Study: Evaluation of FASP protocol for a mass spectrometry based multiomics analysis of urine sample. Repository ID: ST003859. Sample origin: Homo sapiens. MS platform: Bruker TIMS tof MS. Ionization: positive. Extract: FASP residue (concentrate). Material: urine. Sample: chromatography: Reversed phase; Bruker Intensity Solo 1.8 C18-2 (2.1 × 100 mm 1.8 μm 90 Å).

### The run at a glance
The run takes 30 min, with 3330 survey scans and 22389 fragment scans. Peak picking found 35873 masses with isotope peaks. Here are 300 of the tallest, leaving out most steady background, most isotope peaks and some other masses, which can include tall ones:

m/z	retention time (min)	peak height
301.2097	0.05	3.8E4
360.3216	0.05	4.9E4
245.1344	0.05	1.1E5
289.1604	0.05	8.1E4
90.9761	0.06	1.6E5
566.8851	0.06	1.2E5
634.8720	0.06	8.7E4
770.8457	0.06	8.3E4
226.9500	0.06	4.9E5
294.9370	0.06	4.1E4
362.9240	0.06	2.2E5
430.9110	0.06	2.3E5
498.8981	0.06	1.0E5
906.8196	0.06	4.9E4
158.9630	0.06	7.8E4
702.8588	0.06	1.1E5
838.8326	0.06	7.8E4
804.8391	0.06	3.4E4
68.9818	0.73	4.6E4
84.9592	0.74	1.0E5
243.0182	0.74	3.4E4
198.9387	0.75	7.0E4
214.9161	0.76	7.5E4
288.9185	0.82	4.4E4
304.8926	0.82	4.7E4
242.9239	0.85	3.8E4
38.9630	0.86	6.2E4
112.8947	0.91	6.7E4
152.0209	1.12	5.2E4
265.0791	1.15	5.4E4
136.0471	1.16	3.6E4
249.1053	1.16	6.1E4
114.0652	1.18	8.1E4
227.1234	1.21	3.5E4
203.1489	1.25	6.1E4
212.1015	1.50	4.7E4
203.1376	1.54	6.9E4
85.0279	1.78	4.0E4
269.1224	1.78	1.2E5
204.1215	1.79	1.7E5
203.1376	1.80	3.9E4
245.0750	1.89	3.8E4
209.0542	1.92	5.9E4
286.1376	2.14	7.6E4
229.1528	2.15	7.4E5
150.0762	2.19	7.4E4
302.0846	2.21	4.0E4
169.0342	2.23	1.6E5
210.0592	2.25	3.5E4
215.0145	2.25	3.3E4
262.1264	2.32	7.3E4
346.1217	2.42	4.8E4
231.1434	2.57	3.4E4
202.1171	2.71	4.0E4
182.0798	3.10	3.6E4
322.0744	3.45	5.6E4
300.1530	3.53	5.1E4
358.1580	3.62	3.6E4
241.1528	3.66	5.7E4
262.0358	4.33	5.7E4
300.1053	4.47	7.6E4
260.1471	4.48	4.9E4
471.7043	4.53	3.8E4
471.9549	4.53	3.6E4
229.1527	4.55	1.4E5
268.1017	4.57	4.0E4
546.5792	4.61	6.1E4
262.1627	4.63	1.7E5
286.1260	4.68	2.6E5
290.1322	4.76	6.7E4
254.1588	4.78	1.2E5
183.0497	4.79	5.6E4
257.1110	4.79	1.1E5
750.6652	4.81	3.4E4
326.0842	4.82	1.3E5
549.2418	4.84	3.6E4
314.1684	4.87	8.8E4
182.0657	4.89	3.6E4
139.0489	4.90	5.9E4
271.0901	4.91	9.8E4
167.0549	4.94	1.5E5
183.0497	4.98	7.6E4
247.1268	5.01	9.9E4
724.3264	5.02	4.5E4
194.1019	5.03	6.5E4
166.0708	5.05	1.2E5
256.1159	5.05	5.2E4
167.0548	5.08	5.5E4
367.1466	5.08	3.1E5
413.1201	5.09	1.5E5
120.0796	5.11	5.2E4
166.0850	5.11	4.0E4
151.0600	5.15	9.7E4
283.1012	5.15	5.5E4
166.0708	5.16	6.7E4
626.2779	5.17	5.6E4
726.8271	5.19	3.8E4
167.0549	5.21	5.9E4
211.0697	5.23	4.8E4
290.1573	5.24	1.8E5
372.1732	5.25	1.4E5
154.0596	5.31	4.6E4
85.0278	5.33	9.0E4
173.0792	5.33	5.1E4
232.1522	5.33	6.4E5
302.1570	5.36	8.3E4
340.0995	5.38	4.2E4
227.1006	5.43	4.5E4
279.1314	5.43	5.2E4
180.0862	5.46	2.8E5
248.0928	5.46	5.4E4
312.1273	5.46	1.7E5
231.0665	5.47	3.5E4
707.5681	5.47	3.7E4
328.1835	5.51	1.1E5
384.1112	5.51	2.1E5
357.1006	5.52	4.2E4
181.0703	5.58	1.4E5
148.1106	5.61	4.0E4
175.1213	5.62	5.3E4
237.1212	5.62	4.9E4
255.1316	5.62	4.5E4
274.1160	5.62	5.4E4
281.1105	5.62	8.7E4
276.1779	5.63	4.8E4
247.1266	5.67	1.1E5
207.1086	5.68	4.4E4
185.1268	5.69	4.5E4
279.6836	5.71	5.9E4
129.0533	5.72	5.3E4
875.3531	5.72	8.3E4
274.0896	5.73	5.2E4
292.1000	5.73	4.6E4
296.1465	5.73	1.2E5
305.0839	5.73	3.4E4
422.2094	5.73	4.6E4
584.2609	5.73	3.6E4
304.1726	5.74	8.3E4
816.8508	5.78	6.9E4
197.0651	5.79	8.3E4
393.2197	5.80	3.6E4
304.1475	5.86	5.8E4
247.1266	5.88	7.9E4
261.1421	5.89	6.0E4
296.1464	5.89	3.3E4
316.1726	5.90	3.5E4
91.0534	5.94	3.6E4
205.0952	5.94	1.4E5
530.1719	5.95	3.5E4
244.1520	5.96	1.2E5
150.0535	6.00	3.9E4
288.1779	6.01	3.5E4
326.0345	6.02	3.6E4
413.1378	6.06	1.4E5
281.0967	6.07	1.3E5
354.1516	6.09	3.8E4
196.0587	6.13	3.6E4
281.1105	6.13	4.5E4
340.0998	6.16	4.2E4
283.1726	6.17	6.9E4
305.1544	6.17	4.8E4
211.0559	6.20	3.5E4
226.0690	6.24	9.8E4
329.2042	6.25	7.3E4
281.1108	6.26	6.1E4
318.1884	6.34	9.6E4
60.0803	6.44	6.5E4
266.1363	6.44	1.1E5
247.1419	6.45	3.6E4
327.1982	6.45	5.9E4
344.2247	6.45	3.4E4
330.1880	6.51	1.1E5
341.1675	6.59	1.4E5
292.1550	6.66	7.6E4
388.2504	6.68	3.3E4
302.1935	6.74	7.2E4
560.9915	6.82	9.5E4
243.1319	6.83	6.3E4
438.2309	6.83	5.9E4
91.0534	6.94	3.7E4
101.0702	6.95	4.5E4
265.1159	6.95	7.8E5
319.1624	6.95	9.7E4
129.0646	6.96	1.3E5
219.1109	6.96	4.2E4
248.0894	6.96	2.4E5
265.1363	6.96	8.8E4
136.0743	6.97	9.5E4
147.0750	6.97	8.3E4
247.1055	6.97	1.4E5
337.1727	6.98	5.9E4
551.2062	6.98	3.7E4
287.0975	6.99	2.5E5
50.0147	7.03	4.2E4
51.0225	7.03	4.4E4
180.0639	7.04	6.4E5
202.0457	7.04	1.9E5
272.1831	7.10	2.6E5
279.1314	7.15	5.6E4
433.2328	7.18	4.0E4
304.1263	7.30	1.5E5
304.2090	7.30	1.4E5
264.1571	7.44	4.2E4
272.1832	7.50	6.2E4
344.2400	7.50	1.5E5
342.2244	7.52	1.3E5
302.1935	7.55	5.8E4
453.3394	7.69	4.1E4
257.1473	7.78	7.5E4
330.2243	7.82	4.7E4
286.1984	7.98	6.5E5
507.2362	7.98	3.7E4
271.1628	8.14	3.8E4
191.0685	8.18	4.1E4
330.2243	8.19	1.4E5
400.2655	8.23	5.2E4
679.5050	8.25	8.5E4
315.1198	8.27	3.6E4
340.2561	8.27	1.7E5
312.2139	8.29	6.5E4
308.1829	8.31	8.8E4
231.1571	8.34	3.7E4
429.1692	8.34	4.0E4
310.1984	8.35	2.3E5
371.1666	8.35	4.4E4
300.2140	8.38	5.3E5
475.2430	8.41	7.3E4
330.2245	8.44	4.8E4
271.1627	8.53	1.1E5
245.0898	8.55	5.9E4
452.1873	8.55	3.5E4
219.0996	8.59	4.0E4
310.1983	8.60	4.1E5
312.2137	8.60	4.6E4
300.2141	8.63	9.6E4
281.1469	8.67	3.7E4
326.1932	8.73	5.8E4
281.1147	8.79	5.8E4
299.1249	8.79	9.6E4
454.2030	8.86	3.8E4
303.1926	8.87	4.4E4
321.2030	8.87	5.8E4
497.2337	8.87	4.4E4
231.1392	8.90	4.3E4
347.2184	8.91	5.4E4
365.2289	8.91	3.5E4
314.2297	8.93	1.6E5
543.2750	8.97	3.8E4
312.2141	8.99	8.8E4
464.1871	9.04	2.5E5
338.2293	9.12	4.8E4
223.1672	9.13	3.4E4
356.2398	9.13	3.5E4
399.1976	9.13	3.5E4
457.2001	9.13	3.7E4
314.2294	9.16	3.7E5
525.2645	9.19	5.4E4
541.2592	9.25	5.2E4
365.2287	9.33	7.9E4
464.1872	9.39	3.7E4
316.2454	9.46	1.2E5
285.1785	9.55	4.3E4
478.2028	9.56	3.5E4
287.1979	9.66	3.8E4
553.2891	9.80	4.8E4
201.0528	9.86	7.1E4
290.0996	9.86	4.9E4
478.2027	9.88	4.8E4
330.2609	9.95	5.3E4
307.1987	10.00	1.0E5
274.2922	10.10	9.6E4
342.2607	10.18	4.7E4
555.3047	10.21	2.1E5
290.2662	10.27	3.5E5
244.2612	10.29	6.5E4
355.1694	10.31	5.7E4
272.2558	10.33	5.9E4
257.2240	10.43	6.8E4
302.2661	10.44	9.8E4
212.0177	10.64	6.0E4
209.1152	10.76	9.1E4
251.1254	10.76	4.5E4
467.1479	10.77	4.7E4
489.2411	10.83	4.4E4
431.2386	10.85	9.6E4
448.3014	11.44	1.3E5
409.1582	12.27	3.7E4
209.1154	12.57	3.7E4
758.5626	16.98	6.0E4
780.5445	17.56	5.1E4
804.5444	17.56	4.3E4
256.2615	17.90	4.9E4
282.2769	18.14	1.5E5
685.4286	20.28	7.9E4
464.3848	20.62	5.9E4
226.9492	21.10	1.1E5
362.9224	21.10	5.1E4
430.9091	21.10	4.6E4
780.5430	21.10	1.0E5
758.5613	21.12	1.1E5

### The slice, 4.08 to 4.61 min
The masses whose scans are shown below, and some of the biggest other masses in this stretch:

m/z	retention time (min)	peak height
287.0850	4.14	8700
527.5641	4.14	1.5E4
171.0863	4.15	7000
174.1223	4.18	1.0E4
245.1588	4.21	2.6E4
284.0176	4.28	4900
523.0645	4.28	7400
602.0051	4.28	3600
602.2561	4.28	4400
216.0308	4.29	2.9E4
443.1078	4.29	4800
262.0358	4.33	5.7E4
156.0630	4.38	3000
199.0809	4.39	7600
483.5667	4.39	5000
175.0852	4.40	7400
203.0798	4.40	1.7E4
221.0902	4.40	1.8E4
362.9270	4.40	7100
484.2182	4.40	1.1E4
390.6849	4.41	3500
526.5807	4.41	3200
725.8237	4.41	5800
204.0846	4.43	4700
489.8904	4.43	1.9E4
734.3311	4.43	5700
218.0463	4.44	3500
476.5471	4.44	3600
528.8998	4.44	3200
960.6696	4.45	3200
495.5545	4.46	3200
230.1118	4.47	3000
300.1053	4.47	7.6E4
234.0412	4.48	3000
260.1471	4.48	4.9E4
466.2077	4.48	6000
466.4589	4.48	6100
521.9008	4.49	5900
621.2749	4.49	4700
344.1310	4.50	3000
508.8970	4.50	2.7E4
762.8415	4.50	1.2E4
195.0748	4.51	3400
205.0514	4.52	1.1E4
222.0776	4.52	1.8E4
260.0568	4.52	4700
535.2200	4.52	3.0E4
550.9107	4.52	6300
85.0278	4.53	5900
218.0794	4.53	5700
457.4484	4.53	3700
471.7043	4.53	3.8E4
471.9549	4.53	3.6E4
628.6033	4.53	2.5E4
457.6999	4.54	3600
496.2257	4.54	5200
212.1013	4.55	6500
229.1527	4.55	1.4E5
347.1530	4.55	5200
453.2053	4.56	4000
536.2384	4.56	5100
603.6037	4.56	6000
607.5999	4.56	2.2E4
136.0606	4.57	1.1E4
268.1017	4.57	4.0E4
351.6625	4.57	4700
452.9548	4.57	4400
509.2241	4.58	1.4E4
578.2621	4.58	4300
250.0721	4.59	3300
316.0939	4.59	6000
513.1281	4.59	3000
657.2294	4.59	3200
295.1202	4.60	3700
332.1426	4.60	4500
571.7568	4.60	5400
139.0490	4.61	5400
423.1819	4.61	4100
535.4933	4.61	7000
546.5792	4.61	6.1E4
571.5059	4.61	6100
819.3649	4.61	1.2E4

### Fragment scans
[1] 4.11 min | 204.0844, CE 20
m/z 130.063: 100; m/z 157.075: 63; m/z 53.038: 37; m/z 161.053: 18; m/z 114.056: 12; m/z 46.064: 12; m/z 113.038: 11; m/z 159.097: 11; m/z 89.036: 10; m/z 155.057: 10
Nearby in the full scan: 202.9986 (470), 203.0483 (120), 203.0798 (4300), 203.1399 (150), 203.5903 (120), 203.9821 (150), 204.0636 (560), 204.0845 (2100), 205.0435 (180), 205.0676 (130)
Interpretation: Small ions: 113.038 C9H5+, 46.064 C2H8N+.

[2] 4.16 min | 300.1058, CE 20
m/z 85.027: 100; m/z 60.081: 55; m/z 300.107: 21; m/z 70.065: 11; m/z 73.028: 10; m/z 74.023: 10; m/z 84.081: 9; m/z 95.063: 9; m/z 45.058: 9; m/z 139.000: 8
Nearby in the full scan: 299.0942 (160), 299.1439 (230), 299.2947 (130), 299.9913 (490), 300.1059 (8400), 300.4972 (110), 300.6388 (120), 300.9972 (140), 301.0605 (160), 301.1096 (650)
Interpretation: Likely formula C13H17NO7 ([M+H]+, ion C13H18NO7+). Confidence 0.91.
Assigned peaks: m/z 60.081 C3H10N+; m/z 70.065 C4H8N+; m/z 73.028 C3H5O2+; m/z 74.023 C2H4NO2+; m/z 84.081 C5H10N+; m/z 85.027 C4H5O2+; m/z 300.107 C13H18NO7+ (precursor)

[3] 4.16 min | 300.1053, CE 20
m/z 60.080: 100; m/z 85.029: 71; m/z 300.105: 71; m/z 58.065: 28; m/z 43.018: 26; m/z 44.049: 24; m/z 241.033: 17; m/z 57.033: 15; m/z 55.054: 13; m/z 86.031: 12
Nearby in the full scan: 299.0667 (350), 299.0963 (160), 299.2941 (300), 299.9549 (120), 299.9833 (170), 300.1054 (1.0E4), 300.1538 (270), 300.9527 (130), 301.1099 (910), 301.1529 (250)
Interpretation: Likely formula C13H17NO7 ([M+H]+, ion C13H18NO7+). This scan alone may not settle the call. Confidence 0.90.
Assigned peaks: m/z 43.018 C2H3O+; m/z 44.049 C2H6N+; m/z 55.054 C4H7+; m/z 57.033 C3H5O+; m/z 58.065 C3H8N+; m/z 60.080 C3H10N+; m/z 241.033 C10H9O7+ (loss of C3H9N); m/z 300.105 C13H18NO7+ (precursor)

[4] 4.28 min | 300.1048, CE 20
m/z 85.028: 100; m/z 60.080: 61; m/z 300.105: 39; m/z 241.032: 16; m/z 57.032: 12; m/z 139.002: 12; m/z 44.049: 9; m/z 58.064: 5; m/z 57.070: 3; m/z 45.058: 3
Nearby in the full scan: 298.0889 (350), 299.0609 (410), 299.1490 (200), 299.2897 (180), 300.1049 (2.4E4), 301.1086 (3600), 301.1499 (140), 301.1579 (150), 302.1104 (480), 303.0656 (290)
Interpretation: Likely formula C13H17NO7 ([M+H]+, ion C13H18NO7+). Confidence 0.91.
Assigned peaks: m/z 44.049 C2H6N+; m/z 57.032 C3H5O+; m/z 58.064 C3H8N+; m/z 60.080 C3H10N+; m/z 85.028 C4H5O2+; m/z 241.032 C10H9O7+ (loss of C3H9N); m/z 300.105 C13H18NO7+ (precursor)
Structure candidates for C13H17NO7 [M+H]+, most likely first: C[N+](C)(C)CC(CC(=O)[O-])OC(=O)c1ccc(C(=O)O)o1 (in silico) (0.20); not listed (0.80)

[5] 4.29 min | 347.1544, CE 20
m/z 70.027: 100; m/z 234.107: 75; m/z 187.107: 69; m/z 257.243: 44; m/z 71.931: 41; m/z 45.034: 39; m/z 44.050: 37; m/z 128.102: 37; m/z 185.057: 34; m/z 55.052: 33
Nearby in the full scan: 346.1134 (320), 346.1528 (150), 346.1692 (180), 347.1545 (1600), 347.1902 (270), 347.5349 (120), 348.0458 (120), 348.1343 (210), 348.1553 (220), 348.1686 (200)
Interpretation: Small ions: 45.034 C2H5O+.

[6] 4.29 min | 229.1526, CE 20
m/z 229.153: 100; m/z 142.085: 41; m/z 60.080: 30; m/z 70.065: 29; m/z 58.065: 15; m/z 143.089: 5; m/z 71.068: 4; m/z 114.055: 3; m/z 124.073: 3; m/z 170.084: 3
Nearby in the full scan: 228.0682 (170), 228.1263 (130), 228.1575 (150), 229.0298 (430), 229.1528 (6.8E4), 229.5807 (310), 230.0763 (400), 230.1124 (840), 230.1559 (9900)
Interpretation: [M]+ of C11H21N2O3; best candidate, uncertain: Tmap, CC(C(=O)N1CCCC1C(=O)[O-])[N+](C)(C)C. Confidence 0.70.
Assigned peaks: m/z 58.065 C3H8N+; m/z 60.080 C3H10N+; m/z 70.065 C4H8N+; m/z 142.085 C7H12NO2+ (loss of C4H9NO); m/z 229.153 C11H21N2O3+ (precursor)
Structure candidates for C11H20N2O3 [M]+, most likely first: Tmap, CC(C(=O)N1CCCC1C(=O)[O-])[N+](C)(C)C (0.70); not listed (0.30)

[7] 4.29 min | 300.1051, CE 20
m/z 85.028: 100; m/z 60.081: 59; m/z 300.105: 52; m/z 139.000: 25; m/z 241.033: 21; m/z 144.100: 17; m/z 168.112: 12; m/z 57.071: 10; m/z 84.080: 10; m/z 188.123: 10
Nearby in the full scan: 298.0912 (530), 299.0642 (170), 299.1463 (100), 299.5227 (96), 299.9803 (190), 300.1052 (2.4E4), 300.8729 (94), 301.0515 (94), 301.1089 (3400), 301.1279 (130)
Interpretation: Likely formula C13H17NO7 ([M+H]+, ion C13H18NO7+). Confidence 0.89. Likely class: Furans. This scan alone may not settle the call.
Assigned peaks: m/z 60.081 C3H10N+; m/z 84.080 C5H10N+; m/z 85.028 C4H5O2+; m/z 144.100 C7H14NO2+; m/z 241.033 C10H9O7+ (loss of C3H9N); m/z 300.105 C13H18NO7+ (precursor)
Structure candidates for C13H17NO7 [M+H]+, most likely first: C[N+](C)(C)CC(CC(=O)[O-])OC(=O)c1ccc(C(=O)O)o1 (in silico) (0.18); not listed (0.82)

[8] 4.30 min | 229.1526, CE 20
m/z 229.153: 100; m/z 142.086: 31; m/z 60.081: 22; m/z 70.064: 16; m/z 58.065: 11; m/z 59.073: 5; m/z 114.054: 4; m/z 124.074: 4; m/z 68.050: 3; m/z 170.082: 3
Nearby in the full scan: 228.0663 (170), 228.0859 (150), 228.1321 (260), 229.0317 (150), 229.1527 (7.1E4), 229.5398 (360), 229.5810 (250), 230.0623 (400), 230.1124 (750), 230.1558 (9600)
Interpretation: [M]+ of C11H21N2O3; best candidate, uncertain: Tmap, CC(C(=O)N1CCCC1C(=O)[O-])[N+](C)(C)C. Confidence 0.68.
Assigned peaks: m/z 58.065 C3H8N+; m/z 60.081 C3H10N+; m/z 68.050 C4H6N+; m/z 70.064 C4H8N+; m/z 114.054 C5H8NO2+; m/z 142.086 C7H12NO2+ (loss of C4H9NO); m/z 229.153 C11H21N2O3+ (precursor)
Structure candidates for C11H20N2O3 [M]+, most likely first: Tmap, CC(C(=O)N1CCCC1C(=O)[O-])[N+](C)(C)C (0.68); not listed (0.32)

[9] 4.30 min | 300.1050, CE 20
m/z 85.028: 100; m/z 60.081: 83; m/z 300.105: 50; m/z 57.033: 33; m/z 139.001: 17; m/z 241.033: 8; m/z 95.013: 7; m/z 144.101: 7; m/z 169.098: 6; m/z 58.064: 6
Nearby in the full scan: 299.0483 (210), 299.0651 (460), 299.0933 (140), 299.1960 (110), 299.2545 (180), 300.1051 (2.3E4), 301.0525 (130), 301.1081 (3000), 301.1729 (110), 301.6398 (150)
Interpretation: Likely formula C13H17NO7 ([M+H]+, ion C13H18NO7+). Confidence 0.90. Likely class: Furans.
Assigned peaks: m/z 57.033 C3H5O+; m/z 58.064 C3H8N+; m/z 60.081 C3H10N+; m/z 85.028 C4H5O2+; m/z 95.013 C5H3O2+; m/z 144.101 C7H14NO2+; m/z 241.033 C10H9O7+ (loss of C3H9N); m/z 300.105 C13H18NO7+ (precursor)
Structure candidates for C13H17NO7 [M+H]+, most likely first: C[N+](C)(C)CC(CC(=O)[O-])OC(=O)c1ccc(C(=O)O)o1 (in silico) (0.20); not listed (0.80)

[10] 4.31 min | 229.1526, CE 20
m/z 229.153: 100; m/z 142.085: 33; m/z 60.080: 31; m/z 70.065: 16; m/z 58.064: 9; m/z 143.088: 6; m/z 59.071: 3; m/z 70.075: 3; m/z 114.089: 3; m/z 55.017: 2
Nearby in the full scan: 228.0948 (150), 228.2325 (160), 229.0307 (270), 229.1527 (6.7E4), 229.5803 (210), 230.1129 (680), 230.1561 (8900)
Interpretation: [M]+ of C11H21N2O3; best candidate, uncertain: Tmap, CC(C(=O)N1CCCC1C(=O)[O-])[N+](C)(C)C. Confidence 0.68. Likely class: Carboxylic acids and derivatives.
Assigned peaks: m/z 55.017 C3H3O+; m/z 58.064 C3H8N+; m/z 60.080 C3H10N+; m/z 70.065 C4H8N+; m/z 142.085 C7H12NO2+ (loss of C4H9NO); m/z 229.153 C11H21N2O3+ (precursor)
Structure candidates for C11H20N2O3 [M]+, most likely first: Tmap, CC(C(=O)N1CCCC1C(=O)[O-])[N+](C)(C)C (0.68); not listed (0.32)

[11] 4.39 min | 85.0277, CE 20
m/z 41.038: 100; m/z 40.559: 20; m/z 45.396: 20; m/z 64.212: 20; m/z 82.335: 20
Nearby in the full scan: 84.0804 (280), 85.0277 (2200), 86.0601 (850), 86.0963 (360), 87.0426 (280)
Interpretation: Tentative composition C4H5O2+. Possibly formed in the source. Confidence 0.90.
Assigned peaks: m/z 41.038 C3H5+ (loss of CO2)

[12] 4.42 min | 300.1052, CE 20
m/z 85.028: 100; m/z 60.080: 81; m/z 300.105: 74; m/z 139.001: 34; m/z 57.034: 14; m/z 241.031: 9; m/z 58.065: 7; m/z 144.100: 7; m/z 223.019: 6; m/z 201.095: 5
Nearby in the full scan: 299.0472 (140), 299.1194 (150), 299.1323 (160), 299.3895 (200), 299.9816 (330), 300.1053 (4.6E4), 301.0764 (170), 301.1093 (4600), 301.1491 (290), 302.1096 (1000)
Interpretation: Likely formula C13H17NO7 ([M+H]+, ion C13H18NO7+). Confidence 0.91. Likely class: Furans.
Assigned peaks: m/z 57.034 C3H5O+; m/z 58.065 C3H8N+; m/z 60.080 C3H10N+; m/z 85.028 C4H5O2+; m/z 144.100 C7H14NO2+; m/z 300.105 C13H18NO7+ (precursor)
Structure candidates for C13H17NO7 [M+H]+, most likely first: C[N+](C)(C)CC(CC(=O)[O-])OC(=O)c1ccc(C(=O)O)o1 (in silico) (0.20); not listed (0.80)

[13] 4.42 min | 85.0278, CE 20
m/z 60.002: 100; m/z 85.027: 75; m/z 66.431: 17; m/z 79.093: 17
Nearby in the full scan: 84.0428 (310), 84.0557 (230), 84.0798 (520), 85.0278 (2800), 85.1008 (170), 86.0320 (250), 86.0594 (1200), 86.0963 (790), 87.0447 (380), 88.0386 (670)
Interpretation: Tentative composition C4H5O2+. Possibly formed in the source. Much of the strong signal is not assigned to this ion.

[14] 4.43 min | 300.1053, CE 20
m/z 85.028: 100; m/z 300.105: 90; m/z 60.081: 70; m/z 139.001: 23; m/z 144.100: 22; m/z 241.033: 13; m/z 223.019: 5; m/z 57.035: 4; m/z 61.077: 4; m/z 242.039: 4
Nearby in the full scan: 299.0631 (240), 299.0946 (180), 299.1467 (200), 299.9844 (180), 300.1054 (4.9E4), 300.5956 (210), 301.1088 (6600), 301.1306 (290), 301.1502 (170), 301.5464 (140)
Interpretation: Likely formula C13H17NO7 ([M+H]+, ion C13H18NO7+). Confidence 0.95.
Assigned peaks: m/z 60.081 C3H10N+; m/z 85.028 C4H5O2+; m/z 144.100 C7H14NO2+; m/z 241.033 C10H9O7+ (loss of C3H9N); m/z 300.105 C13H18NO7+ (precursor)

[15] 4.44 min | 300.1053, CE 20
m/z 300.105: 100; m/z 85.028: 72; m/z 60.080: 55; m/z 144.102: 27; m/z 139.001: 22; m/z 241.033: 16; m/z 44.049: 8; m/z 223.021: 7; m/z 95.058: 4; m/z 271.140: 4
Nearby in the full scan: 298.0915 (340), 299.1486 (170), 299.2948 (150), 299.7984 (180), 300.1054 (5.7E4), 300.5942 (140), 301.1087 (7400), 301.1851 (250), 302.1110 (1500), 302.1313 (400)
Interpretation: Likely formula C13H17NO7 ([M+H]+, ion C13H18NO7+). Confidence 0.93.
Assigned peaks: m/z 44.049 C2H6N+; m/z 60.080 C3H10N+; m/z 85.028 C4H5O2+; m/z 223.021 C10H7O6+; m/z 241.033 C10H9O7+ (loss of C3H9N); m/z 300.105 C13H18NO7+ (precursor)

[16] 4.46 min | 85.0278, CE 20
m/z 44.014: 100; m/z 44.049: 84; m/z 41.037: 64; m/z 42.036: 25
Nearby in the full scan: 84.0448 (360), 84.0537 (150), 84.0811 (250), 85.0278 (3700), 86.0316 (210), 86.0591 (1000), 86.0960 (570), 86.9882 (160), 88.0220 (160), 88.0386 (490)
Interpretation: The ion is C4H5O2+. Possibly formed in the source. Much of the strong signal is not assigned to this ion.

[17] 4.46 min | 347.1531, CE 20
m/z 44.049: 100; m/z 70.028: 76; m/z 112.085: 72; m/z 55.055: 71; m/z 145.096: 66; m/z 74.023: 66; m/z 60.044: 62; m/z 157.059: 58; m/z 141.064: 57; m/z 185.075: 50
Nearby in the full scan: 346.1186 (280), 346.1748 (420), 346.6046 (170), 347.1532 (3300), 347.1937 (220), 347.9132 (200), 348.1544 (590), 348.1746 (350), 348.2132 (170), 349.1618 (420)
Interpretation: Small ions: 157.059 C6H9N2O3+, 145.096 C6H13N2O2+, 74.023 C2H4NO2+, 70.028 C3H4NO+, 60.044 C2H6NO+, 44.049 C2H6N+.

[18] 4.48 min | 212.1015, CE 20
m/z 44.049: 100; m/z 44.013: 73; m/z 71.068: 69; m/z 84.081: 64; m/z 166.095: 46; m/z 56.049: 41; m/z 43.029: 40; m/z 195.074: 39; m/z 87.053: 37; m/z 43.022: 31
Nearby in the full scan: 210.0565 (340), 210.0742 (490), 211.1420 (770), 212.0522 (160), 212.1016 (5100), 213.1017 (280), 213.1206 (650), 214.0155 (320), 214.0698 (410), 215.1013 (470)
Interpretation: Tentative composition C9H14N3O3+. This scan alone may not settle the call. Confidence 0.87.
Assigned peaks: m/z 44.013 CH2NO+; m/z 44.049 C2H6N+; m/z 56.049 C3H6N+; m/z 84.081 C5H10N+; m/z 166.095 C8H12N3O+ (loss of CH2O2)

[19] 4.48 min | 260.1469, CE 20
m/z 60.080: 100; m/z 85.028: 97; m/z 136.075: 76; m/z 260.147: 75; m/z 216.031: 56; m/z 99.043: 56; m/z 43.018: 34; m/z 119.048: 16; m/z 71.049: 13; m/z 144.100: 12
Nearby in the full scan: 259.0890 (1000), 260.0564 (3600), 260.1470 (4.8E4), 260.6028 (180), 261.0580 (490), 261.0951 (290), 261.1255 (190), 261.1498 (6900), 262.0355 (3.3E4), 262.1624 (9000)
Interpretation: Tentatively the lipid CAR 5:1;O (C12H21NO5, [M+H]+). Confidence 0.68.
Assigned peaks: m/z 43.018 C2H3O+; m/z 60.080 C3H10N+; m/z 71.049 C4H7O+; m/z 85.028 C4H5O2+; m/z 99.043 C5H7O2+; m/z 119.048 C8H7O+; m/z 136.075 C8H10NO+; m/z 144.100 C7H14NO2+; m/z 260.147 C12H22NO5+ (precursor)

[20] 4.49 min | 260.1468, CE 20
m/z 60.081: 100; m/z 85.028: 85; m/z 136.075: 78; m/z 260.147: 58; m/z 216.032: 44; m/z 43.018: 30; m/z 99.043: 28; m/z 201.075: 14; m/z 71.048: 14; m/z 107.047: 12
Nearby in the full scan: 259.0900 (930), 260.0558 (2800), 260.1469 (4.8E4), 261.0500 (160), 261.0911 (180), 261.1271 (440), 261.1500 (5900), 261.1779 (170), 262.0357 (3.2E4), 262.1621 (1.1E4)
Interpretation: Tentatively the lipid CAR 5:1;O (C12H21NO5, [M+H]+). Confidence 0.67.
Assigned peaks: m/z 43.018 C2H3O+; m/z 60.081 C3H10N+; m/z 71.048 C4H7O+; m/z 85.028 C4H5O2+; m/z 99.043 C5H7O2+; m/z 136.075 C8H10NO+; m/z 201.075 C9H13O5+ (loss of C3H9N); m/z 260.147 C12H22NO5+ (precursor)

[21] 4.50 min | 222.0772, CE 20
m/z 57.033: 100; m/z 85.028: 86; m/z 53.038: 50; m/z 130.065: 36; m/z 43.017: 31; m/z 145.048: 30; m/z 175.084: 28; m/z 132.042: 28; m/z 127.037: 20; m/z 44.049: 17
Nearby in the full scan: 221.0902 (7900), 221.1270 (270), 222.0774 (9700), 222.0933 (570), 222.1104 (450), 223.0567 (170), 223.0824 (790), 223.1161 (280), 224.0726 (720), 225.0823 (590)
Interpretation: Candidate ion formulas, none certain: C8H16NO4S+ 0.92. Top candidate: [M+H]+ of C8H15NO4S. Assuming C8H16NO4S+: fragments: 145.048 C6H9O4+, 127.037 C6H7O3+, 85.028 C4H5O2+, 57.033 C3H5O+, 53.038 C4H5+, 44.049 C2H6N+, 43.017 C2H3O+.

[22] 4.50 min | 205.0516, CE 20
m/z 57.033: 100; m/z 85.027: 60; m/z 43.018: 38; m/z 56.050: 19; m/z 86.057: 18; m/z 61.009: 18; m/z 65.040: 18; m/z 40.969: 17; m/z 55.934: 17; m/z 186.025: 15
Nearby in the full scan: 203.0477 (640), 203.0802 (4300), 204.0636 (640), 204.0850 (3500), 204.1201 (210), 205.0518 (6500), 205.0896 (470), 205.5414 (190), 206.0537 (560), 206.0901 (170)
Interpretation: Small ions: 85.027 C4H5O2+, 57.033 C3H5O+, 43.018 C2H3O+.

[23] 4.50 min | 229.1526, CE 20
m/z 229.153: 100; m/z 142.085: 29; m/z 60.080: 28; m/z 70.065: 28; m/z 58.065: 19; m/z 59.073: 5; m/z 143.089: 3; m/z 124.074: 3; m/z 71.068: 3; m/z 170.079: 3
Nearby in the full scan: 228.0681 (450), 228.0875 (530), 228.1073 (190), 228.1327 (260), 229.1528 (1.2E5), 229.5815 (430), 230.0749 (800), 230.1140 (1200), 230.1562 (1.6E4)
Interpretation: [M]+ of C11H21N2O3; best candidate, uncertain: Tmap, CC(C(=O)N1CCCC1C(=O)[O-])[N+](C)(C)C. Confidence 0.69. Likely class: Carboxylic acids and derivatives.
Assigned peaks: m/z 58.065 C3H8N+; m/z 60.080 C3H10N+; m/z 70.065 C4H8N+; m/z 124.074 C7H10NO+; m/z 142.085 C7H12NO2+ (loss of C4H9NO); m/z 229.153 C11H21N2O3+ (precursor)
Structure candidates for C11H20N2O3 [M]+, most likely first: Tmap, CC(C(=O)N1CCCC1C(=O)[O-])[N+](C)(C)C (0.69); not listed (0.31)

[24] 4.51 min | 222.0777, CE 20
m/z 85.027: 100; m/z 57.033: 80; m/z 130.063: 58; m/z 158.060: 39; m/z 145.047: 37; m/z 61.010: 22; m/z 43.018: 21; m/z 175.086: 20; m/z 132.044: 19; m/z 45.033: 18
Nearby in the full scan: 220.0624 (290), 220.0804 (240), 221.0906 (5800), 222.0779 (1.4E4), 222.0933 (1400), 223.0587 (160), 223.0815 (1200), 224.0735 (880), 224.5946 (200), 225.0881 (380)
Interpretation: Tentative composition C8H16NO4S+. The call may need more than this one scan. Confidence 0.80.
Assigned peaks: m/z 43.018 C2H3O+; m/z 45.033 C2H5O+; m/z 57.033 C3H5O+; m/z 61.010 C2H5S+; m/z 85.027 C4H5O2+

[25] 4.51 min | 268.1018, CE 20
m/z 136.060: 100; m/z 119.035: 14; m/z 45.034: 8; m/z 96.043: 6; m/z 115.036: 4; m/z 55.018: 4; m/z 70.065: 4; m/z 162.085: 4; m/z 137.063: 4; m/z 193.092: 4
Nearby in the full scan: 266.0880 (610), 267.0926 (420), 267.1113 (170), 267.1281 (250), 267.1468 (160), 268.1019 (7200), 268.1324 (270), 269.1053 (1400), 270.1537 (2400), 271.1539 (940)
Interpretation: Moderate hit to Adenosine, Nc1ncnc2c1ncn2C1OC(CO)C(O)C1O; C10H13N5O4 as [M+H]+. The formula is firmer than the structure.
Assigned peaks: m/z 55.018 C3H3O+; m/z 119.035 C5H3N4+; m/z 136.060 C5H6N5+

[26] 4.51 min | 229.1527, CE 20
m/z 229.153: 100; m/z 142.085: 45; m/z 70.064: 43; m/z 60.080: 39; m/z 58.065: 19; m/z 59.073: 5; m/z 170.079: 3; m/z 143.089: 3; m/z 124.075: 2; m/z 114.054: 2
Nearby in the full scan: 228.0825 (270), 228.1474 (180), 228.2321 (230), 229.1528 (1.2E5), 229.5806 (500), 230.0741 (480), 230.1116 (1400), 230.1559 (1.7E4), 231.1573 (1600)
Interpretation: [M]+ of C11H21N2O3; best candidate, uncertain: Tmap, CC(C(=O)N1CCCC1C(=O)[O-])[N+](C)(C)C. Confidence 0.69. Likely class: Carboxylic acids and derivatives.
Assigned peaks: m/z 58.065 C3H8N+; m/z 60.080 C3H10N+; m/z 70.064 C4H8N+; m/z 114.054 C5H8NO2+; m/z 124.075 C7H10NO+; m/z 142.085 C7H12NO2+ (loss of C4H9NO); m/z 170.079 C8H12NO3+ (loss of C3H9N); m/z 229.153 C11H21N2O3+ (precursor)
Structure candidates for C11H20N2O3 [M]+, most likely first: Tmap, CC(C(=O)N1CCCC1C(=O)[O-])[N+](C)(C)C (0.69); not listed (0.31)

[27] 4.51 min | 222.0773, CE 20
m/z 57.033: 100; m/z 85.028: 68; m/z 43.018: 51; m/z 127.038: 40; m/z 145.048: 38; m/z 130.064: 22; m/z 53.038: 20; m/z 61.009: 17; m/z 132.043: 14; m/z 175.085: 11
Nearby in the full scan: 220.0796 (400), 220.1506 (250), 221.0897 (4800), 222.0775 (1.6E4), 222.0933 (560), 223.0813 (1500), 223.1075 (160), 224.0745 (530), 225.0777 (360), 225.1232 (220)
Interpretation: Small ions: 145.048 C6H9O4+, 130.064 C9H8N+, 127.038 C6H7O3+, 85.028 C4H5O2+, 57.033 C3H5O+, 53.038 C4H5+.

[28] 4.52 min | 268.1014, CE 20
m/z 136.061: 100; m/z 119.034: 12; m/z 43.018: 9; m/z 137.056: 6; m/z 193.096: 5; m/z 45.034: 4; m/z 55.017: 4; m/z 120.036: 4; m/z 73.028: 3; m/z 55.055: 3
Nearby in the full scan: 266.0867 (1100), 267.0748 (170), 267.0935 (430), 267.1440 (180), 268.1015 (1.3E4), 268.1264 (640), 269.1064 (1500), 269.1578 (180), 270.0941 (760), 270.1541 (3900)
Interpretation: Likely formula C10H13N5O4 ([M+H]+, ion C10H14N5O4+). Confidence 0.94.
Assigned peaks: m/z 43.018 C2H3O+; m/z 45.034 C2H5O+; m/z 55.017 C3H3O+; m/z 136.061 C5H6N5+

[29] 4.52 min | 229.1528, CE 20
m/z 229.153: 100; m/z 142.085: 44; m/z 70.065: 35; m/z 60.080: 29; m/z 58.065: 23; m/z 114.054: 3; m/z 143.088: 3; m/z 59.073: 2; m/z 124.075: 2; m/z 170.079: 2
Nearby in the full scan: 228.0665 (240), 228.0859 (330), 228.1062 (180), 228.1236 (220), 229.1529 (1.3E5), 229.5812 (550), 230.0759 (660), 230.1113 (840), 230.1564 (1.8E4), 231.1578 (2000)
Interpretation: [M]+ of C11H21N2O3; best candidate, uncertain: Tmap, CC(C(=O)N1CCCC1C(=O)[O-])[N+](C)(C)C. Confidence 0.69.
Assigned peaks: m/z 58.065 C3H8N+; m/z 60.080 C3H10N+; m/z 70.065 C4H8N+; m/z 114.054 C5H8NO2+; m/z 124.075 C7H10NO+; m/z 142.085 C7H12NO2+ (loss of C4H9NO); m/z 170.079 C8H12NO3+ (loss of C3H9N); m/z 229.153 C11H21N2O3+ (precursor)
Structure candidates for C11H20N2O3 [M]+, most likely first: Tmap, CC(C(=O)N1CCCC1C(=O)[O-])[N+](C)(C)C (0.69); not listed (0.31)

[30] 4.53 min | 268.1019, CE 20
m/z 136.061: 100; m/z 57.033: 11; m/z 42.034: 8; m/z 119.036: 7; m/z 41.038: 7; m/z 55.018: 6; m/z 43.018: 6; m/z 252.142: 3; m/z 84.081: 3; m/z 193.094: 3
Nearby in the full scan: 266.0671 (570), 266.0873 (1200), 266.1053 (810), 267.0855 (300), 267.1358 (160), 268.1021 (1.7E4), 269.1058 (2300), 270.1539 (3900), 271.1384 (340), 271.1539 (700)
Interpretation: C10H13N5O4, [M+H]+: Adenosine or an isomer (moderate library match). Nc1ncnc2c1ncn2C1OC(CO)C(O)C1O.
Assigned peaks: m/z 55.018 C3H3O+; m/z 57.033 C3H5O+; m/z 136.061 C5H6N5+

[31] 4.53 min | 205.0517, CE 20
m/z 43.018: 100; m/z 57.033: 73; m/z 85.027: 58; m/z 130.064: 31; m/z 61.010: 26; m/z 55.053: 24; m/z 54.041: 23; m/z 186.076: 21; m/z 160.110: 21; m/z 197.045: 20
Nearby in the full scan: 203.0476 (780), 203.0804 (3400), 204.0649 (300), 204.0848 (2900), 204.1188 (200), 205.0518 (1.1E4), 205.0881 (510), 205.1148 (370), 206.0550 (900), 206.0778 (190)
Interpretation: Small ions: 130.064 C9H8N+, 57.033 C3H5O+, 43.018 C2H3O+.

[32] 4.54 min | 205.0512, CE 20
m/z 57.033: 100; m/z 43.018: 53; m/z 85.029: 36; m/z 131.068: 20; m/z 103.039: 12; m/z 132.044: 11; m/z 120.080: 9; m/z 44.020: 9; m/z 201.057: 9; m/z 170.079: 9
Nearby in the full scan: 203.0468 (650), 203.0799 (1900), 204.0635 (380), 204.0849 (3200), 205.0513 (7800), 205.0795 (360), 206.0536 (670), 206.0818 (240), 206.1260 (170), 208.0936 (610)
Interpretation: Small ions: 57.033 C3H5O+, 43.018 C2H3O+.

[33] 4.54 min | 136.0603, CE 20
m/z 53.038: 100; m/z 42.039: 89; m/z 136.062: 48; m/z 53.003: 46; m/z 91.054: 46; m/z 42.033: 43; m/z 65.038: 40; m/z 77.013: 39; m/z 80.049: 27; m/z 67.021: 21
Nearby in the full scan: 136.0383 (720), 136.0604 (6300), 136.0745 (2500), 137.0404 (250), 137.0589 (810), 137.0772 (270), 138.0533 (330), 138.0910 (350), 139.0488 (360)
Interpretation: Elutes with scan 25, whose fragments include this mass, so it may be a piece formed before the scan. Without that clue: The ion is C5H6N5+. Possibly formed in the source.

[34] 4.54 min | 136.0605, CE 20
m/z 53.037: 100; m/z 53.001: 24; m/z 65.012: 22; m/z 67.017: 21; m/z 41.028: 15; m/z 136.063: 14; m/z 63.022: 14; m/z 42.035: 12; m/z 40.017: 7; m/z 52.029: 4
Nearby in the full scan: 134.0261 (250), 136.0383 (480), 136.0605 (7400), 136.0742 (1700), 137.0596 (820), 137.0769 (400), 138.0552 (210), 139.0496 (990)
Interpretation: Elutes with scan 25, which has this ion among its fragments, so it may be a piece broken off in the ion source. Without that clue: Tentative composition C5H6N5+. Possibly formed in the source.

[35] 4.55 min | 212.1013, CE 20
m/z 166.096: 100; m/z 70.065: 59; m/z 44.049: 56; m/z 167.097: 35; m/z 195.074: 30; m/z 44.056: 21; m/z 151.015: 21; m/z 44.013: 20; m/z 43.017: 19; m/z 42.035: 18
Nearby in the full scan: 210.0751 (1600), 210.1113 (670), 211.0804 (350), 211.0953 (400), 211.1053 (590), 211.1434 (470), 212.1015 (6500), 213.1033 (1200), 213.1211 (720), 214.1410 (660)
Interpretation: The ion is C9H14N3O3+. Confidence 0.92.
Assigned peaks: m/z 43.017 C2H3O+; m/z 44.013 CH2NO+; m/z 44.049 C2H6N+; m/z 70.065 C4H8N+; m/z 166.096 C8H12N3O+ (loss of CH2O2)

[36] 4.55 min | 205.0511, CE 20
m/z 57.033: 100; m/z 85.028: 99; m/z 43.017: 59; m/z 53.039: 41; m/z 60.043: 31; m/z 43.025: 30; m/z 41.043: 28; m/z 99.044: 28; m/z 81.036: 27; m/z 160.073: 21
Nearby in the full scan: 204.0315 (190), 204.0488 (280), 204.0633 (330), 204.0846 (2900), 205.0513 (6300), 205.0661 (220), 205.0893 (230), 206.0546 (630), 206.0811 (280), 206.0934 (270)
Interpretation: Small ions: 99.044 C5H7O2+, 85.028 C4H5O2+, 57.033 C3H5O+, 53.039 C4H5+, 43.017 C2H3O+.

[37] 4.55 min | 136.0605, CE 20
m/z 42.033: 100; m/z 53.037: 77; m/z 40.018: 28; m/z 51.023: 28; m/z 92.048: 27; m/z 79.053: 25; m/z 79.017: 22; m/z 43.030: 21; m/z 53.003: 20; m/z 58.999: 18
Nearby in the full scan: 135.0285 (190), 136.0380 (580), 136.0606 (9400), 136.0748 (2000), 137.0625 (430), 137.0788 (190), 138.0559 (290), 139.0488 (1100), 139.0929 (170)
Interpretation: Elutes with scan 25, which has this ion among its fragments, so it may be a piece formed before the scan. Without that clue: The ion is C5H6N5+. Possibly formed in the source.

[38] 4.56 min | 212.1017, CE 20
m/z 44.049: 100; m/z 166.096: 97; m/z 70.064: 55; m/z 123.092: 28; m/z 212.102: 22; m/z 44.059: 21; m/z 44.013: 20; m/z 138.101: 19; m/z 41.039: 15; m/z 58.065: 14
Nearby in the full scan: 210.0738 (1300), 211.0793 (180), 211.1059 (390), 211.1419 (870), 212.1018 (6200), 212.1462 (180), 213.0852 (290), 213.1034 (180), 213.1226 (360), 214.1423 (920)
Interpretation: Tentative composition C9H14N3O3+. This scan alone may not settle the call. Confidence 0.86.
Assigned peaks: m/z 41.039 C3H5+; m/z 44.013 CH2NO+; m/z 44.049 C2H6N+; m/z 58.065 C3H8N+; m/z 70.064 C4H8N+; m/z 123.092 C7H11N2+ (loss of C2H3NO3); m/z 138.101 C7H12N3+ (loss of C2H2O3); m/z 166.096 C8H12N3O+ (loss of CH2O2); m/z 212.102 C9H14N3O3+ (precursor)

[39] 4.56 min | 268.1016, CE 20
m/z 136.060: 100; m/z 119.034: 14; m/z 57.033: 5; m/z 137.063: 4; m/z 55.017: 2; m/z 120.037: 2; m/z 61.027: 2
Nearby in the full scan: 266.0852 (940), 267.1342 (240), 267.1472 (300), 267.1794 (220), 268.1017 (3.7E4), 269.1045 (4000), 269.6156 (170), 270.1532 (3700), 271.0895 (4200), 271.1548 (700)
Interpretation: Adenosine, C10H13N5O4, [M+H]+, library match (level 2). SMILES Nc1ncnc2c1ncn2C1OC(CO)C(O)C1O.
Assigned peaks: m/z 55.017 C3H3O+; m/z 57.033 C3H5O+; m/z 119.034 C5H3N4+

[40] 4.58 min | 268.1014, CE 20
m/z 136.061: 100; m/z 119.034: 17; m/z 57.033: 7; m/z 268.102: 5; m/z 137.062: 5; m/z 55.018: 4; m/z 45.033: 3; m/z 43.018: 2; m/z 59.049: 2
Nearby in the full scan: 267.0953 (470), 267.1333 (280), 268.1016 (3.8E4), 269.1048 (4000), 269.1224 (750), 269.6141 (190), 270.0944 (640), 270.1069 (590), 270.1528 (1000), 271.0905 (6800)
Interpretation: Level 2: Adenosine | C10H13N5O4 | [M+H]+ | Nc1ncnc2c1ncn2C1OC(CO)C(O)C1O.
Assigned peaks: m/z 45.033 C2H5O+; m/z 55.018 C3H3O+; m/z 57.033 C3H5O+; m/z 136.061 C5H6N5+ protonated adenine; m/z 268.102 C10H14N5O4+ (precursor)

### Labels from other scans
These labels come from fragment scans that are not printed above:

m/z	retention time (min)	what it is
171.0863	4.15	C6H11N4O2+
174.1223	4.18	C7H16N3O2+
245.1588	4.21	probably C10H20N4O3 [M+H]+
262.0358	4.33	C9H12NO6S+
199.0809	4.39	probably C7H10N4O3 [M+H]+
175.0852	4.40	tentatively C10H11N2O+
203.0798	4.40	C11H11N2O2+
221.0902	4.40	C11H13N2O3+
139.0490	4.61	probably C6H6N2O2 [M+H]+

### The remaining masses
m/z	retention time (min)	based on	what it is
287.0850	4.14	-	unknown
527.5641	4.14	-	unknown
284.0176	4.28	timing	probably [M+Na]+ of the molecule that gives 262.0358 (C9H11NO6S)
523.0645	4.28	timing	probably [2M+H]+ of the molecule that gives 262.0358 (C9H11NO6S)
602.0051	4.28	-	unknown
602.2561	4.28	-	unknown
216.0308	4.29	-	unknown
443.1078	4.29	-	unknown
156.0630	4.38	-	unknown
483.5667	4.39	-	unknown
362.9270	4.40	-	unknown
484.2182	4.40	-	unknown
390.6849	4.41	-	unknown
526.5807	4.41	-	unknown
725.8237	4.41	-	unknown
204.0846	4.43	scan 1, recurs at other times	unknown (perhaps background, or a peak's tail)
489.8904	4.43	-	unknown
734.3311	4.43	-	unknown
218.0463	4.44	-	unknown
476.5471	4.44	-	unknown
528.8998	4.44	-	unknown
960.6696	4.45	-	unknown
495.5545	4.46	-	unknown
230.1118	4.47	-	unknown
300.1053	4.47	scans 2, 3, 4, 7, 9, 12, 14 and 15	probably C13H17NO7 [M+H]+
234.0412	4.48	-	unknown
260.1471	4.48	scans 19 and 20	tentatively CAR 5:1;O, C12H21NO5 [M+H]+
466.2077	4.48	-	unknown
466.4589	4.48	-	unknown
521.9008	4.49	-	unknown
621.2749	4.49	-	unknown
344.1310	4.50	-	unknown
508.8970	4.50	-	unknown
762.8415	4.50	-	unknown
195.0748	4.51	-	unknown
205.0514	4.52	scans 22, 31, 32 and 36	unknown
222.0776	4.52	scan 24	tentatively C8H16NO4S+
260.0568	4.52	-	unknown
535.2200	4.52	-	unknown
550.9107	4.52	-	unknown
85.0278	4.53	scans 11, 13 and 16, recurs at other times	tentatively C4H5O2+ (perhaps background, or a peak's tail)
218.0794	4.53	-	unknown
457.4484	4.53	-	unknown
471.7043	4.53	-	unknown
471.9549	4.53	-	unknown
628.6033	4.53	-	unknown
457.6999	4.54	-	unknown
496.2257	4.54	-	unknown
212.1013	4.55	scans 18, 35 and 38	tentatively C9H14N3O3+
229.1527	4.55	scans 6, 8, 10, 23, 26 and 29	tentatively Tmap, C11H21N2O3 [M]+
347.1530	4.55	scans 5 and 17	unknown
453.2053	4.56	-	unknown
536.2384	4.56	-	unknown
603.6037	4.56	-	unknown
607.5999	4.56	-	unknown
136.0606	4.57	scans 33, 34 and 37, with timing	C5H6N5+, probably an in-source fragment of the molecule that gives 268.1017 (putatively Adenosine)
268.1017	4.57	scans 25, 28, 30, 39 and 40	putatively Adenosine, C10H13N5O4 [M+H]+
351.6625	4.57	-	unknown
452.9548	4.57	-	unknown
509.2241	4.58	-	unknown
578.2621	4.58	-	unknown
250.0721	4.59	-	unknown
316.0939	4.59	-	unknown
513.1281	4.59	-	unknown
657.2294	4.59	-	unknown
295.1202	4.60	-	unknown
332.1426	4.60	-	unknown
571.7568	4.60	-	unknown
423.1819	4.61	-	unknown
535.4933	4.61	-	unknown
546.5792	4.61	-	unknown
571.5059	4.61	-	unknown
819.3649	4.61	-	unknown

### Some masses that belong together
- At 4.33 min, 3 masses probably come from one molecule, C9H11NO6S: 262.0358 [M+H]+, 284.0176 [M+Na]+ and 523.0645 [2M+H]+.
- At 4.57 min, 2 masses probably come from one molecule, putatively Adenosine (C10H13N5O4): 268.1017 [M+H]+ and 136.0606 fragment.